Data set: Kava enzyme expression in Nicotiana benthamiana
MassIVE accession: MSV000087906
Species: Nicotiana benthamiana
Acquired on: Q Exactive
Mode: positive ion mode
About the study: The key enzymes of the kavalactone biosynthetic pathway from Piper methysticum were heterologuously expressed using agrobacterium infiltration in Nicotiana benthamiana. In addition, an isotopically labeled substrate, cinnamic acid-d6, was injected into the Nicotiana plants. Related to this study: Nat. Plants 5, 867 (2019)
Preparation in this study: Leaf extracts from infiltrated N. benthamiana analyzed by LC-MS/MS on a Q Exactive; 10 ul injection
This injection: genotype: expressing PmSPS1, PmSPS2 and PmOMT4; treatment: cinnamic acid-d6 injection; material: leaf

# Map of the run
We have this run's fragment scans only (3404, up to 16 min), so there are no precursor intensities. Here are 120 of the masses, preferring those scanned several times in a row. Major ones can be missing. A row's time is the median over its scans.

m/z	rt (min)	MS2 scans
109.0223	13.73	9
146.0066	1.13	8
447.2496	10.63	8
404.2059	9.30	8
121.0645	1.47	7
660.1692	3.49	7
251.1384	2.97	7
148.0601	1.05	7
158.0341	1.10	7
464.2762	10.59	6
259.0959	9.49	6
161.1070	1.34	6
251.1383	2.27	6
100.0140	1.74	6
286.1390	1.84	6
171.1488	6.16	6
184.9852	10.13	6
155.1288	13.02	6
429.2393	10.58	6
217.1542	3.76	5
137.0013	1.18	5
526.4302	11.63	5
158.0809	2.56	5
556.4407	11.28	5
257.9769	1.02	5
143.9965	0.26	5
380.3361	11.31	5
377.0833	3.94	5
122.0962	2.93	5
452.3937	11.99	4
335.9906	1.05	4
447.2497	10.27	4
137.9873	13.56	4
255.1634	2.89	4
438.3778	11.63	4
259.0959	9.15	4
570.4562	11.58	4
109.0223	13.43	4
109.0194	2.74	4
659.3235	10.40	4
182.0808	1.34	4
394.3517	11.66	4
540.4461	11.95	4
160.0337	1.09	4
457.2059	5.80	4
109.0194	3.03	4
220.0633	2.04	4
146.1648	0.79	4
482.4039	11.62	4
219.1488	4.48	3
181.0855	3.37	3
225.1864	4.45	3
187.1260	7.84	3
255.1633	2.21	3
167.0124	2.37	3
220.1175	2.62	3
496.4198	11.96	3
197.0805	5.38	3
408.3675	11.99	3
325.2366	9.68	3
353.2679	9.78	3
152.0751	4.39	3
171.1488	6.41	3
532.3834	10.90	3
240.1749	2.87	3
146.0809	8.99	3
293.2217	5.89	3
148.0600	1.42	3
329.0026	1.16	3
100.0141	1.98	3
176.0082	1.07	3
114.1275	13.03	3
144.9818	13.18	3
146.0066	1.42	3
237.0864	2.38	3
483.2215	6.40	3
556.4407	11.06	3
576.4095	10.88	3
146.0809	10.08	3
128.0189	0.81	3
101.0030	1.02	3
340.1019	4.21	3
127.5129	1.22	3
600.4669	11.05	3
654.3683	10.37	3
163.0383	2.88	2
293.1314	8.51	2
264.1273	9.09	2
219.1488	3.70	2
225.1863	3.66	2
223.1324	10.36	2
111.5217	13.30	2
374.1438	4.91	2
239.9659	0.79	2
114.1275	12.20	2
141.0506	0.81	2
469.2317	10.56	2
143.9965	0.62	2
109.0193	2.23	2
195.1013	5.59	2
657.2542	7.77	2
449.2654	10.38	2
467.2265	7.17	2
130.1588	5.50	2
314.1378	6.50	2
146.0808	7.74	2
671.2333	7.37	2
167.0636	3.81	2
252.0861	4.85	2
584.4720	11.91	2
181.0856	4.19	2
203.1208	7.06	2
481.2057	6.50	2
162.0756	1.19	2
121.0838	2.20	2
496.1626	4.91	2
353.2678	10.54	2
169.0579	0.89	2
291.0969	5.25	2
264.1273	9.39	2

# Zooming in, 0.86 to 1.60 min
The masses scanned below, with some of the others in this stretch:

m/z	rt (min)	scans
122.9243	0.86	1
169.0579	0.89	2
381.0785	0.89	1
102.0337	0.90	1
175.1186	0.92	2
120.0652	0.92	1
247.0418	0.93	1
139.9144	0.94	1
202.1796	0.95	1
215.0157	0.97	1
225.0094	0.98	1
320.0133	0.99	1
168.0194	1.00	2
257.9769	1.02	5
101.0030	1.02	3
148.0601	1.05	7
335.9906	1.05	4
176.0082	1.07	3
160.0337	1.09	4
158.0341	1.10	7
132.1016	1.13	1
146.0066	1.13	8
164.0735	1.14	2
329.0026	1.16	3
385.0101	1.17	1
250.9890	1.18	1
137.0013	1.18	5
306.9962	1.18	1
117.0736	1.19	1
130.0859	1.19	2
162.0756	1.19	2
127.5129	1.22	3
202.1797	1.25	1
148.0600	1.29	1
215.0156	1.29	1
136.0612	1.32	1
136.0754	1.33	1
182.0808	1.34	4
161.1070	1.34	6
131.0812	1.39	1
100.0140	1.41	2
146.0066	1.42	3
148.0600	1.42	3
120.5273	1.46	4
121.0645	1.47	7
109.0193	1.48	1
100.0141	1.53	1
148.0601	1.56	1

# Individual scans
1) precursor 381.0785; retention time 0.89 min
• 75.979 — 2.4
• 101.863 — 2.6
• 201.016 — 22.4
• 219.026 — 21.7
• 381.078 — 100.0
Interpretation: C15H18NaO10+; most likely C15H18O10 as [M+Na]+. No structure assigned.
Peak assignments: 381.078 C15H18NaO10+ (precursor); 219.026 C9H8NaO5+ (loss of C6H10O5); 201.016 C9H6NaO4+ (loss of C6H12O6)

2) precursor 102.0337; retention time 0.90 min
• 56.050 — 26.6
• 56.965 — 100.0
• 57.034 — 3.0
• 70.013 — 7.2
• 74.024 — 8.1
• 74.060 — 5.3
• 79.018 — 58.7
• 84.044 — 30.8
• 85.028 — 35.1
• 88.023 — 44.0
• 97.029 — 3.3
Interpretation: Unknown.

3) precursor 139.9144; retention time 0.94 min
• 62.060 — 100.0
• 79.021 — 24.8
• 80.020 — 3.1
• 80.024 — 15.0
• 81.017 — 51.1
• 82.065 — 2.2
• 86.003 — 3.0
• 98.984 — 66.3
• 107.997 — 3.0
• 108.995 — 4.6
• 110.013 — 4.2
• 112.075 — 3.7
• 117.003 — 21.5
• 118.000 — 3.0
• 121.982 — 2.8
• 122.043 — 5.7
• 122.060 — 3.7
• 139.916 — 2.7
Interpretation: Not annotated.

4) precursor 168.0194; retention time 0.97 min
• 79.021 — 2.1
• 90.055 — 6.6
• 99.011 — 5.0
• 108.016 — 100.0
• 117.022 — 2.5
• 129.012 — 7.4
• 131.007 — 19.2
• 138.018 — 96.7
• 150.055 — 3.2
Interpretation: Small ions: 90.055 C3H8NO2+.

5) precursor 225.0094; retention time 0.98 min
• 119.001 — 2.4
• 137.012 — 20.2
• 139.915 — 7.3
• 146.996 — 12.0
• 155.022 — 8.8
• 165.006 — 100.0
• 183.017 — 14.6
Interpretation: Tentative composition C7H10KN2O2S+.
Peak assignments: 165.006 C5H6KN2O2+ (loss of C2H4S); 155.022 C4H8KN2O2+ (loss of C3H2S); 146.996 C5H4KN2O+ (loss of C2H6OS); 137.012 C4H6KN2O+ (loss of C3H4OS)

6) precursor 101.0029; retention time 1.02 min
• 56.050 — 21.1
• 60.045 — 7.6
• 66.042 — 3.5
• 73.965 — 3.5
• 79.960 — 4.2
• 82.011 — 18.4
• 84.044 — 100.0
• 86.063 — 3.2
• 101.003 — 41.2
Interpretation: Unknown.

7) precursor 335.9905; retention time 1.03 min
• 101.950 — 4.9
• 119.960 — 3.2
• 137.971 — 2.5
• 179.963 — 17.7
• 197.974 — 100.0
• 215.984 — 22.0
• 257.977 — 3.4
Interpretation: Likely inorganic or metal-containing ion.

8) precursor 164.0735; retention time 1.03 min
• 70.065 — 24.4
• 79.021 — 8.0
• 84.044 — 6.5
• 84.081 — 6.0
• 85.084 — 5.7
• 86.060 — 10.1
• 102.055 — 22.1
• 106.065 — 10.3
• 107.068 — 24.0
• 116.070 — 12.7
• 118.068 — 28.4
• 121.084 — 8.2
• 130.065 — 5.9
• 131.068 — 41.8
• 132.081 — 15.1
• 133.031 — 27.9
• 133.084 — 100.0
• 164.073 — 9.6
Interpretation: Composition C6H14NO2S+; not identified further.

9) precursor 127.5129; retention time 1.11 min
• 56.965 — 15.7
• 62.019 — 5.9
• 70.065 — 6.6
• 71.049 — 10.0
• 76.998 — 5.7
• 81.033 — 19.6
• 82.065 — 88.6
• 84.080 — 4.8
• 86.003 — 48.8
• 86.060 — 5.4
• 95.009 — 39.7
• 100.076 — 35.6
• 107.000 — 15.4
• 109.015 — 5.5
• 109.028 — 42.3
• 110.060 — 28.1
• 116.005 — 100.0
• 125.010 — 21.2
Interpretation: No annotation.

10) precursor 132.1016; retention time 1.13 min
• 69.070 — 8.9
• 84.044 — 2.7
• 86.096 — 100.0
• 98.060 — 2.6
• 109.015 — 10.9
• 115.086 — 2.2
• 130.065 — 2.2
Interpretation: [M+H]+ of C6H13NO2; probably Leucine, CC(C)CC(N)C(=O)O or a near isomer.
Peak assignments: 86.096 C5H12N+ (loss of CH2O2); 69.070 C5H9+ (loss of CH5NO2)

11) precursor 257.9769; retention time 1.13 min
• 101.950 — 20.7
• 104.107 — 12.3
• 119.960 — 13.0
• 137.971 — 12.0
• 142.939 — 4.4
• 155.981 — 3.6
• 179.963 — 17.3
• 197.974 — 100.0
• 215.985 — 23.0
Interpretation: Likely inorganic or metal-containing ion.

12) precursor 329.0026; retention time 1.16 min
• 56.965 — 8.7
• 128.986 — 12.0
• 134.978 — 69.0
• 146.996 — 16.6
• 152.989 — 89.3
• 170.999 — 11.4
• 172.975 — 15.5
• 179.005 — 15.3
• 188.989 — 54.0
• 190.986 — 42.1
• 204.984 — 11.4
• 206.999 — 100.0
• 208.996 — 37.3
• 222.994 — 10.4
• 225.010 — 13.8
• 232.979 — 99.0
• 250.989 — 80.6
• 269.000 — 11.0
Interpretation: Reads as calcium adduct ion (CaC14H11NO4S+).

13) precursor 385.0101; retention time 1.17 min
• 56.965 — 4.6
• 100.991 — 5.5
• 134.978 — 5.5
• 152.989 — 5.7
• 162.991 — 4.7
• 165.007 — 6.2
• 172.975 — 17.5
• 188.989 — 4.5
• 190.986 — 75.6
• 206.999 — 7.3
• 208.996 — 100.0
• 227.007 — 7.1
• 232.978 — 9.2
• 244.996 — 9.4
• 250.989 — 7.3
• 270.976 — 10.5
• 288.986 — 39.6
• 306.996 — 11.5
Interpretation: Likely metal adduct ion.

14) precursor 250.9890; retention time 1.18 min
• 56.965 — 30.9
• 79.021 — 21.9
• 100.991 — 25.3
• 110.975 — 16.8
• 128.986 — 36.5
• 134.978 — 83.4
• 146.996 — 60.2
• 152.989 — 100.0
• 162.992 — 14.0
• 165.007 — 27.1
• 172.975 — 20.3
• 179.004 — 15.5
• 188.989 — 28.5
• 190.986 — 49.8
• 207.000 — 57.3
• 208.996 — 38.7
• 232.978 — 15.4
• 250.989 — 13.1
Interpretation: Reads as calcium adduct ion (CaC6H11O6S+).

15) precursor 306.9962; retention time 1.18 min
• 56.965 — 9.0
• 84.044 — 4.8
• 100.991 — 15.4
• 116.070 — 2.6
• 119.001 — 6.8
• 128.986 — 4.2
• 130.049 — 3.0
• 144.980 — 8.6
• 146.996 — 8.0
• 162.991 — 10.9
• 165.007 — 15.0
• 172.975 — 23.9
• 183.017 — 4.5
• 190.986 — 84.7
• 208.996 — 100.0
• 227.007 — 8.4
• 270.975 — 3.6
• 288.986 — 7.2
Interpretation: Reads as calcium adduct ion (CaC8H11O10+).

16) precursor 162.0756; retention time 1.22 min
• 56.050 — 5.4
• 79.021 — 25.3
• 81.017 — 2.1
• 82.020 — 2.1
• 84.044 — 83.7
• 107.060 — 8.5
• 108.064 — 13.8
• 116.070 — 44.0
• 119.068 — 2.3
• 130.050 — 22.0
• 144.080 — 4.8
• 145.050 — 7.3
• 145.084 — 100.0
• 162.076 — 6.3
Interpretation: C6H12NO4+; most likely C6H11NO4 as [M+H]+. No structure assigned. Likely class: Carboxylic acids and derivatives.
Peak assignments: 162.076 C6H12NO4+ (precursor); 145.050 C6H9O4+ (loss of NH3); 130.050 C5H8NO3+ (loss of CH4O); 116.070 C5H10NO2+ (loss of CH2O2); 84.044 C4H6NO+ (loss of C2H6O3); 56.050 C3H6N+ (loss of C3H6O4)
Structure candidates for C6H11NO4 [M+H]+, most likely first: Glutamic acid gamma methyl ester, COC(=O)CCC(N)C(=O)O: 0.37; N-acetyl-threonine, CC(=O)NC(C(=O)O)C(C)O: 0.03; Aminoadipate, NC(CCCC(=O)O)C(=O)O: 0.03; other: 0.57

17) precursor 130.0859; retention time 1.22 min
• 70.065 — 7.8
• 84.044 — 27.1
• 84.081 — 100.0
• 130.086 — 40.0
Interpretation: Tentatively Pipecolic acid, O=C(O)C1CCCCN1 (C6H11NO2, [M+H]+). Likely class: Carboxylic acids and derivatives.
Peak assignments: 130.086 C6H12NO2+ (precursor); 84.081 C5H10N+ (loss of CH2O2); 84.044 C4H6NO+ (loss of C2H6O); 70.065 C4H8N+ (loss of C2H4O2)
Structure candidates for C6H11NO2 [M+H]+, most likely first: Pipecolic acid, O=C(O)C1CCCCN1: 0.70; other: 0.30

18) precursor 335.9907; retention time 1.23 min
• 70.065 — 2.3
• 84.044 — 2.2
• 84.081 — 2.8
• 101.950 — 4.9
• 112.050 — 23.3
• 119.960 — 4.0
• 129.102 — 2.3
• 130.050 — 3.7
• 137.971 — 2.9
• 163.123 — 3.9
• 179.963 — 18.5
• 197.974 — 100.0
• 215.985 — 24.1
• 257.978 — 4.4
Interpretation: Likely inorganic or metal-containing ion.

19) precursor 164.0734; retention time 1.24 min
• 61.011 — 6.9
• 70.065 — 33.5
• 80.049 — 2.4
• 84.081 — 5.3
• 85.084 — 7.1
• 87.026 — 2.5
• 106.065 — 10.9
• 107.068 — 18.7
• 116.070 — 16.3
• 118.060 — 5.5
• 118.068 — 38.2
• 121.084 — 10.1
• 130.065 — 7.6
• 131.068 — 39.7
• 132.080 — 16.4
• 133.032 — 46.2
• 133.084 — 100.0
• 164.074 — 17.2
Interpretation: Composition C6H14NO2S+; not identified further.

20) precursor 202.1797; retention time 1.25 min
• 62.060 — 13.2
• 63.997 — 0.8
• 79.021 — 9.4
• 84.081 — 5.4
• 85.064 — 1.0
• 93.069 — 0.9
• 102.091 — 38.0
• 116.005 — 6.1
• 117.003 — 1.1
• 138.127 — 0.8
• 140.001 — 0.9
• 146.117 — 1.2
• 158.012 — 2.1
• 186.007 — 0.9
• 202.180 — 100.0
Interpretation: [M+H]+ of C11H23NO2, probably 4-Hydroxy-1-(2-hydroxyethyl)-2,2,6,6-tetramethylpiperidine, CC1(C)CC(O)CC(C)(C)N1CCO. Likely class: Piperidines.
Peak assignments: 202.180 C11H24NO2+ (precursor); 102.091 C5H12NO+ (loss of C6H12O); 84.081 C5H10N+ tetrahydropyridinium (piperidine type); 62.060 C2H8NO+ (loss of C9H16O)
Structure candidates for C11H23NO2 [M+H]+, most likely first: 4-Hydroxy-1-(2-hydroxyethyl)-2,2,6,6-tetramethylpiperidine, CC1(C)CC(O)CC(C)(C)N1CCO: 0.74; 1-(2-hydroxyethyl)-2,2,5,6-tetramethylpiperidin-4-ol, CC1C(O)CC(C)(C)N(CCO)C1C: 0.04; 1-(2-hydroxyethyl)-2,2,5,5-tetramethylpiperidin-4-ol, CC1(C)CN(CCO)C(C)(C)CC1O: 0.04; other: 0.18

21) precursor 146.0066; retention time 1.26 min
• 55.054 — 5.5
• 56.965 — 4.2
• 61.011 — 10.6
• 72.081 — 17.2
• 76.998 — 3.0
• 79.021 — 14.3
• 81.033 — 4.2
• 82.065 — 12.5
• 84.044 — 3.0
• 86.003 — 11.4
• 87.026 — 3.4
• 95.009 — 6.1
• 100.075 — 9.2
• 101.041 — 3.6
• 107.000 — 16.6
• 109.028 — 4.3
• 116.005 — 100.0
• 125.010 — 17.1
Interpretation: Unknown.

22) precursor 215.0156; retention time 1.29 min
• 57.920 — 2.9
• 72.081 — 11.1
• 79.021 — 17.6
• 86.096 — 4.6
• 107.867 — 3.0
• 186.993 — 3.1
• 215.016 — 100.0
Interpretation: No confident match or formula.

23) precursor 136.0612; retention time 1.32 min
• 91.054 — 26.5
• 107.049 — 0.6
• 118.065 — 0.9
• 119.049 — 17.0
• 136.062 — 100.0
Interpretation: Composition C5H6N5+; not identified further.

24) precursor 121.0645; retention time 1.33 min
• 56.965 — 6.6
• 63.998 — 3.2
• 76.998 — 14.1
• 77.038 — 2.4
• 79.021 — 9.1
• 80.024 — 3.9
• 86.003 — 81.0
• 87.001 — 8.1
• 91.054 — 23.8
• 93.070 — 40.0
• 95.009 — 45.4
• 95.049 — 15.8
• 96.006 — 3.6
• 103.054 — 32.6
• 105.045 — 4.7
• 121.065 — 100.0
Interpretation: Composition C8H9O+; not identified further.

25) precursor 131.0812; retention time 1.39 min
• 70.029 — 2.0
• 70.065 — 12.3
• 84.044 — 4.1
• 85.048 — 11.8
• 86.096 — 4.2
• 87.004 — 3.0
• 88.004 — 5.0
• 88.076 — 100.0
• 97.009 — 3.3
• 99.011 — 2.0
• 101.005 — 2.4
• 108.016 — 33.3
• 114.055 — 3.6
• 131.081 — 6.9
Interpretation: [M+H]+ of C5H10N2O2, probably morpholine-4-carboxamide, NC(=O)N1CCOCC1. Likely class: Oxazinanes.
Peak assignments: 131.081 C5H11N2O2+ (precursor); 88.076 C4H10NO+ (loss of HNCO); 84.044 C4H6NO+ (loss of CH5NO); 70.065 C4H8N+ (loss of CH3NO2)
Structure candidates for C5H10N2O2 [M+H]+, most likely first: morpholine-4-carboxamide, NC(=O)N1CCOCC1: 0.71; 4-(hydroxymethyl)-5-methylimidazolidin-2-one, CC1NC(=O)NC1CO: 0.04; other: 0.25

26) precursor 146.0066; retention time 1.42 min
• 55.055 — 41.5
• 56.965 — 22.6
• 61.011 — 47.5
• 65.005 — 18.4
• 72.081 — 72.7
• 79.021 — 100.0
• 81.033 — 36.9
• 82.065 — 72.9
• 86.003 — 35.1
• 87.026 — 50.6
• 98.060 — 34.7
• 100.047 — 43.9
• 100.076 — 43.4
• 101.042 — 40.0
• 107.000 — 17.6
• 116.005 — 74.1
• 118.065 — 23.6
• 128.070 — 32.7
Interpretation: No confident match or formula.

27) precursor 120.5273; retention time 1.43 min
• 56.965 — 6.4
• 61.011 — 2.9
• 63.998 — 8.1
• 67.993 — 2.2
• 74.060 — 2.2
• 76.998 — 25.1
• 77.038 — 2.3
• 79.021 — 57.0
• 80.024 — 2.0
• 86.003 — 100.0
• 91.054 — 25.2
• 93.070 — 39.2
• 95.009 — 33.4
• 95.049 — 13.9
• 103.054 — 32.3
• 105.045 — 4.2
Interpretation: Not annotated.

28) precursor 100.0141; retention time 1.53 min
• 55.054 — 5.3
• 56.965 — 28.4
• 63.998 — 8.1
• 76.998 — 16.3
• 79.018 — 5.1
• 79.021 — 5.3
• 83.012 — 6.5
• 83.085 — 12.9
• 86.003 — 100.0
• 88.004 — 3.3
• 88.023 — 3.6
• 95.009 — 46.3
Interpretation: Small ions: 83.012 C4H3O2+.

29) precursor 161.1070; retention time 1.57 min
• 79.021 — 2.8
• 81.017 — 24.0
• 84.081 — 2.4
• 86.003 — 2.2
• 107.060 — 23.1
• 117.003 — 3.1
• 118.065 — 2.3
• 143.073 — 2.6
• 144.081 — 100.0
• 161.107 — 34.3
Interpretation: [M+H]+ of C10H12N2, probably Anatabine, C1=CCC(c2cccnc2)NC1. Likely class: Organonitrogen compounds.
Peak assignments: 161.107 C10H13N2+ (precursor); 144.081 C10H10N+ (loss of NH3); 107.060 C6H7N2+ (loss of C4H6)
Structure candidates for C10H12N2 [M+H]+, most likely first: Anatabine, C1=CCC(c2cccnc2)NC1: 0.80; other: 0.20

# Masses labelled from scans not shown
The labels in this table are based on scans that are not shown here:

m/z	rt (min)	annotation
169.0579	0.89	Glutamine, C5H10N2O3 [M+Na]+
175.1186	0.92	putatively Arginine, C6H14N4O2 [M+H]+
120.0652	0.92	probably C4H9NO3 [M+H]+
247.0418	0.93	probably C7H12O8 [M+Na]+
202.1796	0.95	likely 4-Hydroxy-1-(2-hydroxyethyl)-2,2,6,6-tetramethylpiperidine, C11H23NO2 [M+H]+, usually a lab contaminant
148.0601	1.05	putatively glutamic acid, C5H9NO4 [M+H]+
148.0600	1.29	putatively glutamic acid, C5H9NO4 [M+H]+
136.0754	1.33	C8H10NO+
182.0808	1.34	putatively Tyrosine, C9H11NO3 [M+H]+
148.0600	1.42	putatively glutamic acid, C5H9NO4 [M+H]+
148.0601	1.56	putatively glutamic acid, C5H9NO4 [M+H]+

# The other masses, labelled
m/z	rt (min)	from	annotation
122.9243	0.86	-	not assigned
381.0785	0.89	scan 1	probably C15H18O10 [M+Na]+
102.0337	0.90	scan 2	not assigned
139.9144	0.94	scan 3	not assigned
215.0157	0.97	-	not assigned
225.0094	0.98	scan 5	tentatively C7H10KN2O2S+
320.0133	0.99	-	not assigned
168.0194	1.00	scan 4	not assigned
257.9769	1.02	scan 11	probably an inorganic or metal-containing ion
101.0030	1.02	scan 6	not assigned
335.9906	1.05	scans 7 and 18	probably an inorganic or metal-containing ion
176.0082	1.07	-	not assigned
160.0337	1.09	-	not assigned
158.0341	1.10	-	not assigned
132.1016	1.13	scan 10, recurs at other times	likely Leucine or an isomer, C6H13NO2 [M+H]+ (perhaps background, or a peak's tail)
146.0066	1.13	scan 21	not assigned
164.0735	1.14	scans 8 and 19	probably C6H14NO2S+
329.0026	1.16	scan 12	probably a calcium adduct ion
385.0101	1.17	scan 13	probably a metal adduct ion
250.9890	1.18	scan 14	probably a calcium adduct ion
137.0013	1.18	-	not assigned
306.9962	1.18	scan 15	probably a calcium adduct ion
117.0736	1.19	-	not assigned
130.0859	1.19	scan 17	tentatively Pipecolic acid, C6H11NO2 [M+H]+
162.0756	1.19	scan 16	probably C6H11NO4 [M+H]+
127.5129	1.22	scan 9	not assigned
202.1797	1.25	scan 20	likely 4-Hydroxy-1-(2-hydroxyethyl)-2,2,6,6-tetramethylpiperidine, C11H23NO2 [M+H]+, usually a lab contaminant
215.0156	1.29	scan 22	not assigned
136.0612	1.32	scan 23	probably C5H6N5+
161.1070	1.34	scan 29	likely Anatabine, C10H12N2 [M+H]+
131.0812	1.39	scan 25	likely morpholine-4-carboxamide, C5H10N2O2 [M+H]+
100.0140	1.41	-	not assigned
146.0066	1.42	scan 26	not assigned
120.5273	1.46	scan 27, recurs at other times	not assigned (perhaps background, or a peak's tail)
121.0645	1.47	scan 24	probably C8H9O+
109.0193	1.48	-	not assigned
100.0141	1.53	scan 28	not assigned